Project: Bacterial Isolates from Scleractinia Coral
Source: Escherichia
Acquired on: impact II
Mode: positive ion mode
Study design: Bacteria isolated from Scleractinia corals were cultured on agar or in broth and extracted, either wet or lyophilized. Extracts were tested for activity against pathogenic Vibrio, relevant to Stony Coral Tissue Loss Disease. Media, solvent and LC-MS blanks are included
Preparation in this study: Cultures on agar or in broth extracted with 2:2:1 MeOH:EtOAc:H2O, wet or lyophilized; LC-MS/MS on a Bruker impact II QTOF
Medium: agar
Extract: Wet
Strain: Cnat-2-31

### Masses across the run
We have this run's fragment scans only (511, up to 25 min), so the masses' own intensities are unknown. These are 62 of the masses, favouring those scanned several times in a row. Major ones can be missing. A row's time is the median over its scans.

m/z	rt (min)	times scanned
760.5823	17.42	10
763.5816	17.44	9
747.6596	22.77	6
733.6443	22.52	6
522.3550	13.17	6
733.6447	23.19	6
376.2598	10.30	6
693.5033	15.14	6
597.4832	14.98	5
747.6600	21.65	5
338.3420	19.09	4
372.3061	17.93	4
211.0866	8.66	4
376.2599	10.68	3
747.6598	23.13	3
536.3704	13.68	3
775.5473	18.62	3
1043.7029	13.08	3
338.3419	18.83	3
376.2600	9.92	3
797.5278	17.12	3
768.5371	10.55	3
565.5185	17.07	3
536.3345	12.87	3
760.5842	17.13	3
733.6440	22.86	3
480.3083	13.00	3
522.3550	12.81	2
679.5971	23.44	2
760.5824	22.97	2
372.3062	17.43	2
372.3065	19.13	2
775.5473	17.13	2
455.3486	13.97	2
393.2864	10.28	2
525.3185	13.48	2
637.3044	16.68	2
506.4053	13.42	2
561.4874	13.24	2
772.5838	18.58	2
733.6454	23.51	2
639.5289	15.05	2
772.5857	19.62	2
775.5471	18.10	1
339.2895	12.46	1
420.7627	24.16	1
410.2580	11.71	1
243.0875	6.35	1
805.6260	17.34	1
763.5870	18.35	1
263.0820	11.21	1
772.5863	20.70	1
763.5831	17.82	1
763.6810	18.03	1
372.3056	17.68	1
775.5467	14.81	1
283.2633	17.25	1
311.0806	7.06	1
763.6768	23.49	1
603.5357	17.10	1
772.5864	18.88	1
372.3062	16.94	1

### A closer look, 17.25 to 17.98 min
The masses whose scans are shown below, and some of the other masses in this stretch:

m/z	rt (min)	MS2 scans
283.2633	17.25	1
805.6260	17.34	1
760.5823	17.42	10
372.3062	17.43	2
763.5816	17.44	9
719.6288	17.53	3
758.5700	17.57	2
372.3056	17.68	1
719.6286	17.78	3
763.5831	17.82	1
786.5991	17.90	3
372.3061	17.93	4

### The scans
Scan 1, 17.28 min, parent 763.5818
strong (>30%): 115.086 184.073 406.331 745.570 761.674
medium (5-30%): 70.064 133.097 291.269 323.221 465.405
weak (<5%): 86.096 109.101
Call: Small ions: 133.097 C5H13N2O2+, 115.086 C5H11N2O+. No confident formula. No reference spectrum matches.

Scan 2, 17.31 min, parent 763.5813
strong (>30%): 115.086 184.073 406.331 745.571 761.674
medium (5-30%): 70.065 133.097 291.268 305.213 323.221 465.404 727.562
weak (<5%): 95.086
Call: Mass differences fit H2O to 745.571. Small ions: 133.097 C5H13N2O2+, 115.086 C5H11N2O+, 70.065 C4H8N+. No confident formula. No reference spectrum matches.

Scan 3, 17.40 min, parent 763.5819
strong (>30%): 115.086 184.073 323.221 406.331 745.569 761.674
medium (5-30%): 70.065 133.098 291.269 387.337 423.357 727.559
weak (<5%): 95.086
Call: Small ions: 133.098 C5H13N2O2+, 115.086 C5H11N2O+, 70.065 C4H8N+. No confident formula. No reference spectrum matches.

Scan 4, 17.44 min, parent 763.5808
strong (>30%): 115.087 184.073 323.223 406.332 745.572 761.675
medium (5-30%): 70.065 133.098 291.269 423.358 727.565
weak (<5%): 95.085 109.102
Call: Mass differences fit H2O to 745.572. Small ions: 115.087 C5H11N2O+, 70.065 C4H8N+. No confident formula. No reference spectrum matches.

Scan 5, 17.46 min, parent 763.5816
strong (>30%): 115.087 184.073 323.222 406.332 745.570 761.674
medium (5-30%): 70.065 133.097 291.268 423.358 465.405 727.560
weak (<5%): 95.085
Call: Small ions: 133.097 C5H13N2O2+, 115.087 C5H11N2O+, 70.065 C4H8N+. No confident formula. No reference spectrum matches.

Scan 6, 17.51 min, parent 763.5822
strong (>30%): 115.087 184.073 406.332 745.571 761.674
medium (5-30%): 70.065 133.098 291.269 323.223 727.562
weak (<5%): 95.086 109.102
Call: Mass differences fit H2O to 745.571, 2 H2O to 727.562. Small ions: 133.098 C5H13N2O2+, 115.087 C5H11N2O+, 70.065 C4H8N+. No confident formula. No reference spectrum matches.

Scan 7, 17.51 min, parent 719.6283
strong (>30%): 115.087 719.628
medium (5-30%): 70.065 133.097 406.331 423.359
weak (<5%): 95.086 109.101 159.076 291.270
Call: Likely formula C44H82N2O5 ([M+H]+, ion C44H83N2O5+). Likely class: Carboxylic acids and derivatives.
Annotated peaks: 70.065 = C4H8N+; 115.087 = C5H11N2O+; 133.097 = C5H13N2O2+; 159.076 = C6H11N2O3+; 406.331 = C25H44NO3+; 423.359 = C25H47N2O3+; 719.628 = C44H83N2O5+ precursor
Structure candidates for C44H82N2O5 [M+H]+, most likely first: CCCCCCCCC=CC(CCCCCCCCC(=O)NC(CCCN)C(=O)O)OC(=O)CCCCCCCC=CCCCCCCCCC, p=0.22; CCCCCCCCC=CCCCCCCCC(CC(=O)NC(CCCN)C(=O)O)OC(=O)CCCCCCCC=CCCCCCCCCC (in silico), p=0.03; none of these, p=0.75

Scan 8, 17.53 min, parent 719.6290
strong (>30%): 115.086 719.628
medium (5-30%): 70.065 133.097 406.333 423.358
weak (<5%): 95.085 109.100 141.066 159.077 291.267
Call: Likely formula C44H82N2O5 ([M+H]+, ion C44H83N2O5+). Likely class: Carboxylic acids and derivatives.
Annotated peaks: 70.065 = C4H8N+; 115.086 = C5H11N2O+; 133.097 = C5H13N2O2+; 159.077 = C6H11N2O3+; 291.267 = C20H35O+; 423.358 = C25H47N2O3+; 719.628 = C44H83N2O5+ precursor
Structure candidates for C44H82N2O5 [M+H]+, most likely first: CCCCCCCCC=CC(CCCCCCCCC(=O)NC(CCCN)C(=O)O)OC(=O)CCCCCCCC=CCCCCCCCCC, p=0.22; CCCCCCCCC=CCCCCCCCC(CC(=O)NC(CCCN)C(=O)O)OC(=O)CCCCCCCC=CCCCCCCCCC (in silico), p=0.03; none of these, p=0.75

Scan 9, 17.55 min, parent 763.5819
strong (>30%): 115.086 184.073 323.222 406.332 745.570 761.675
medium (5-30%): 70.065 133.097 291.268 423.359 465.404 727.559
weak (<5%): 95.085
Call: Mass differences fit H2O to 745.570. Small ions: 133.097 C5H13N2O2+, 115.086 C5H11N2O+, 70.065 C4H8N+. No confident formula. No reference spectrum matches.

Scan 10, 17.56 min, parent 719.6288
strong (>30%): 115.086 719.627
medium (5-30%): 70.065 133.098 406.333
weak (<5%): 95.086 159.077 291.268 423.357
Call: Likely formula C44H82N2O5 ([M+H]+, ion C44H83N2O5+). Likely class: Carboxylic acids and derivatives.
Annotated peaks: 70.065 = C4H8N+; 115.086 = C5H11N2O+; 133.098 = C5H13N2O2+; 159.077 = C6H11N2O3+; 406.333 = C25H44NO3+; 423.357 = C25H47N2O3+; 719.627 = C44H83N2O5+ precursor
Structure candidates for C44H82N2O5 [M+H]+, most likely first: CCCCCCCCC=CC(CCCCCCCCC(=O)NC(CCCN)C(=O)O)OC(=O)CCCCCCCC=CCCCCCCCCC, p=0.22; CCCCCCCCC=CCCCCCCCC(CC(=O)NC(CCCN)C(=O)O)OC(=O)CCCCCCCC=CCCCCCCCCC (in silico), p=0.03; none of these, p=0.75

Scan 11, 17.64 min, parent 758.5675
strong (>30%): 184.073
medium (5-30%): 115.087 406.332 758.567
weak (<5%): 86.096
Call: phosphatidylcholine; PC 34:2; C42H80NO8P; [M+H]+.
Annotated peaks: 406.332 = C25H44NO3+; 758.567 = C42H81NO8P+ precursor

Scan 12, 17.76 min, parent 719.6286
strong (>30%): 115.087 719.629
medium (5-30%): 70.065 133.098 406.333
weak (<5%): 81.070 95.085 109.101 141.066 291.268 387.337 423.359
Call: Likely formula C44H82N2O5 ([M+H]+, ion C44H83N2O5+). Likely class: Carboxylic acids and derivatives.
Annotated peaks: 70.065 = C4H8N+; 115.087 = C5H11N2O+; 133.098 = C5H13N2O2+; 406.333 = C25H44NO3+; 719.629 = C44H83N2O5+ precursor
Structure candidates for C44H82N2O5 [M+H]+, most likely first: CCCCCCCCC=CC(CCCCCCCCC(=O)NC(CCCN)C(=O)O)OC(=O)CCCCCCCC=CCCCCCCCCC, p=0.22; CCCCCCCCC=CCCCCCCCC(CC(=O)NC(CCCN)C(=O)O)OC(=O)CCCCCCCC=CCCCCCCCCC (in silico), p=0.03; none of these, p=0.75

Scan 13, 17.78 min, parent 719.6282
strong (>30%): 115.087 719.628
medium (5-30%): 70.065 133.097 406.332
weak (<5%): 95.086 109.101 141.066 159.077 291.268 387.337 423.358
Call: Likely formula C44H82N2O5 ([M+H]+, ion C44H83N2O5+). Likely class: Carboxylic acids and derivatives.
Annotated peaks: 70.065 = C4H8N+; 115.087 = C5H11N2O+; 133.097 = C5H13N2O2+; 291.268 = C20H35O+; 406.332 = C25H44NO3+; 423.358 = C25H47N2O3+; 719.628 = C44H83N2O5+ precursor
Structure candidates for C44H82N2O5 [M+H]+, most likely first: CCCCCCCCC=CC(CCCCCCCCC(=O)NC(CCCN)C(=O)O)OC(=O)CCCCCCCC=CCCCCCCCCC, p=0.22; CCCCCCCCC=CCCCCCCCC(CC(=O)NC(CCCN)C(=O)O)OC(=O)CCCCCCCC=CCCCCCCCCC (in silico), p=0.03; none of these, p=0.75

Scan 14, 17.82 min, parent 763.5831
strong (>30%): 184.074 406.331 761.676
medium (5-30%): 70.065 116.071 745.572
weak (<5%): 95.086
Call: Mass differences fit H2O to 745.572. Small ions: 116.071 C5H10NO2+, 70.065 C4H8N+. No confident formula. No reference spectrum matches.

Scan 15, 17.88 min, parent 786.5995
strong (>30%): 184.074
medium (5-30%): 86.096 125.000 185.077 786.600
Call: PC 36:2, C44H84NO8P, [M+H]+; phosphatidylcholine by its class-specific fragments.
Annotated peaks: 86.096 = C5H12N+; 125.000 = C2H6O4P+; 786.600 = C44H85NO8P+ precursor

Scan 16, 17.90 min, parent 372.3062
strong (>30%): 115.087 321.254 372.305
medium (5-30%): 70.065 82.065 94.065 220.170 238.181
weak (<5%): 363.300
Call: Small ions: 115.087 C5H11N2O+, 94.065 C6H8N+, 82.065 C5H8N+, 70.065 C4H8N+. No confident formula. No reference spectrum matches.

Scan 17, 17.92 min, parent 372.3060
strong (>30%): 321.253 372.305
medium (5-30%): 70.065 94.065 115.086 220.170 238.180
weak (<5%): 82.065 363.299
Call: Small ions: 115.086 C5H11N2O+, 94.065 C6H8N+, 70.065 C4H8N+. No confident formula. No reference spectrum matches.

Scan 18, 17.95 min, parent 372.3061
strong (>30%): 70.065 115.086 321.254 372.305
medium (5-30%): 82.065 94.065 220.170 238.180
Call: Small ions: 115.086 C5H11N2O+, 94.065 C6H8N+, 82.065 C5H8N+, 70.065 C4H8N+. No confident formula. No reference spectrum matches.

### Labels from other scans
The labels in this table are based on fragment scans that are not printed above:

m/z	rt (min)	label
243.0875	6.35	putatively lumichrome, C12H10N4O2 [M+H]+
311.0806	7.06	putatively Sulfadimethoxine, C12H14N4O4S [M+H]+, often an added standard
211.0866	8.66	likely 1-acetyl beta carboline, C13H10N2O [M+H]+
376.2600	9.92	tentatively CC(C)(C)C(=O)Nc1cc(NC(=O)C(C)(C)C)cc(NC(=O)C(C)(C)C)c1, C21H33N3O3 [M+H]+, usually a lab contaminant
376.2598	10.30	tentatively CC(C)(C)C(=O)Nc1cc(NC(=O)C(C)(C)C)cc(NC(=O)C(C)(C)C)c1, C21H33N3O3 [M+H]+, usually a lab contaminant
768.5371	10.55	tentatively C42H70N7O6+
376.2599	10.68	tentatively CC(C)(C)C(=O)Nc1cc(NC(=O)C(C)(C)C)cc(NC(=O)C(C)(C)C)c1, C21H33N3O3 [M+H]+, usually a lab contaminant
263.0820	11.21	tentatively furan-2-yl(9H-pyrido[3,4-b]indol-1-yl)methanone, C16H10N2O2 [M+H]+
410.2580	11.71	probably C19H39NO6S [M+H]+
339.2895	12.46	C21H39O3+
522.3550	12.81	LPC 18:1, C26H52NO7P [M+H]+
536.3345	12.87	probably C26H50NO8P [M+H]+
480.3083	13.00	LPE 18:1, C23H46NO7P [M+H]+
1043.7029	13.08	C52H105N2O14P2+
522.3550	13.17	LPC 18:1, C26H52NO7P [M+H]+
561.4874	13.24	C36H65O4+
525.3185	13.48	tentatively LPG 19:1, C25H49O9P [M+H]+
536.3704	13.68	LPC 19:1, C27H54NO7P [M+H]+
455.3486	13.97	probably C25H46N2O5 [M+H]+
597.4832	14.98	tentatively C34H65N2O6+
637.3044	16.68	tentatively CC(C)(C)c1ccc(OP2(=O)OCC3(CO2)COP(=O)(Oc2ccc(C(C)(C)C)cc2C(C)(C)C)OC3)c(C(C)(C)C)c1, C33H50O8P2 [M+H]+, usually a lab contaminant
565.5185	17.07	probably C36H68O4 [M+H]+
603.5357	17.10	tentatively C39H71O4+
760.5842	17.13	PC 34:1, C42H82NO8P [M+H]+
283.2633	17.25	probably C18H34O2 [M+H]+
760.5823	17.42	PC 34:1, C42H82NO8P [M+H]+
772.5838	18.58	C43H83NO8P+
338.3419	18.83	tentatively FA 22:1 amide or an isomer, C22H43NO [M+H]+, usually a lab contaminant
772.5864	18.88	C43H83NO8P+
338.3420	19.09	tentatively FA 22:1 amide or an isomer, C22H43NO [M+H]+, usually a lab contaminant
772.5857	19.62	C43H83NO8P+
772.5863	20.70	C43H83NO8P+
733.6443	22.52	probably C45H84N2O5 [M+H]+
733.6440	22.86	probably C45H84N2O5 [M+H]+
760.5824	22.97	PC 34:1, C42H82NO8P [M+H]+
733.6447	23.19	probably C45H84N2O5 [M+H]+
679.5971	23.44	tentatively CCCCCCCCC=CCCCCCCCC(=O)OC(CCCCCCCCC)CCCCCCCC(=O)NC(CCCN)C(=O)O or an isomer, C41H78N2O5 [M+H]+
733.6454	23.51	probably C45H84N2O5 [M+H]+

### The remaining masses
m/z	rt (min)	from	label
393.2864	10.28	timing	probably [M+NH4]+ of the molecule that gives 376.2598 (C21H33N3O3), usually a lab contaminant
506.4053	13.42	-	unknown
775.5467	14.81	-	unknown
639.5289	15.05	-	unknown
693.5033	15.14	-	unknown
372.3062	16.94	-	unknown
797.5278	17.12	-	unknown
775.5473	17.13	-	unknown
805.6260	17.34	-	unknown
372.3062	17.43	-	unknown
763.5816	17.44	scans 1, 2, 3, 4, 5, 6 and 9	unknown
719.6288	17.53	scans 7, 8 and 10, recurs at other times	probably C44H82N2O5 [M+H]+ (perhaps background, or a peak's tail)
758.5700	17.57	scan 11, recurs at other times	PC 34:2, C42H80NO8P [M+H]+ (perhaps background, or a peak's tail)
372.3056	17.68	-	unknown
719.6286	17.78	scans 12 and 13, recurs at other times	probably C44H82N2O5 [M+H]+ (perhaps background, or a peak's tail)
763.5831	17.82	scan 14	unknown
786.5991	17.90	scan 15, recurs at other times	PC 36:2, C44H84NO8P [M+H]+ (perhaps background, or a peak's tail)
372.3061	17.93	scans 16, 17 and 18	unknown
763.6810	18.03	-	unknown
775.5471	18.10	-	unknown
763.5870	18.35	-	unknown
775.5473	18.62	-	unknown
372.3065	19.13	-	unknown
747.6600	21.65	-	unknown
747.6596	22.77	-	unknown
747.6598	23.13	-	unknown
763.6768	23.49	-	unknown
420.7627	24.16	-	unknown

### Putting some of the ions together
- At 10.30 min, 2 masses probably come from one molecule, tentatively CC(C)(C)C(=O)Nc1cc(NC(=O)C(C)(C)C)cc(NC(=O)C(C)(C)C)c1 (C21H33N3O3), usually a lab contaminant: 376.2598 [M+H]+ and 393.2864 [M+NH4]+.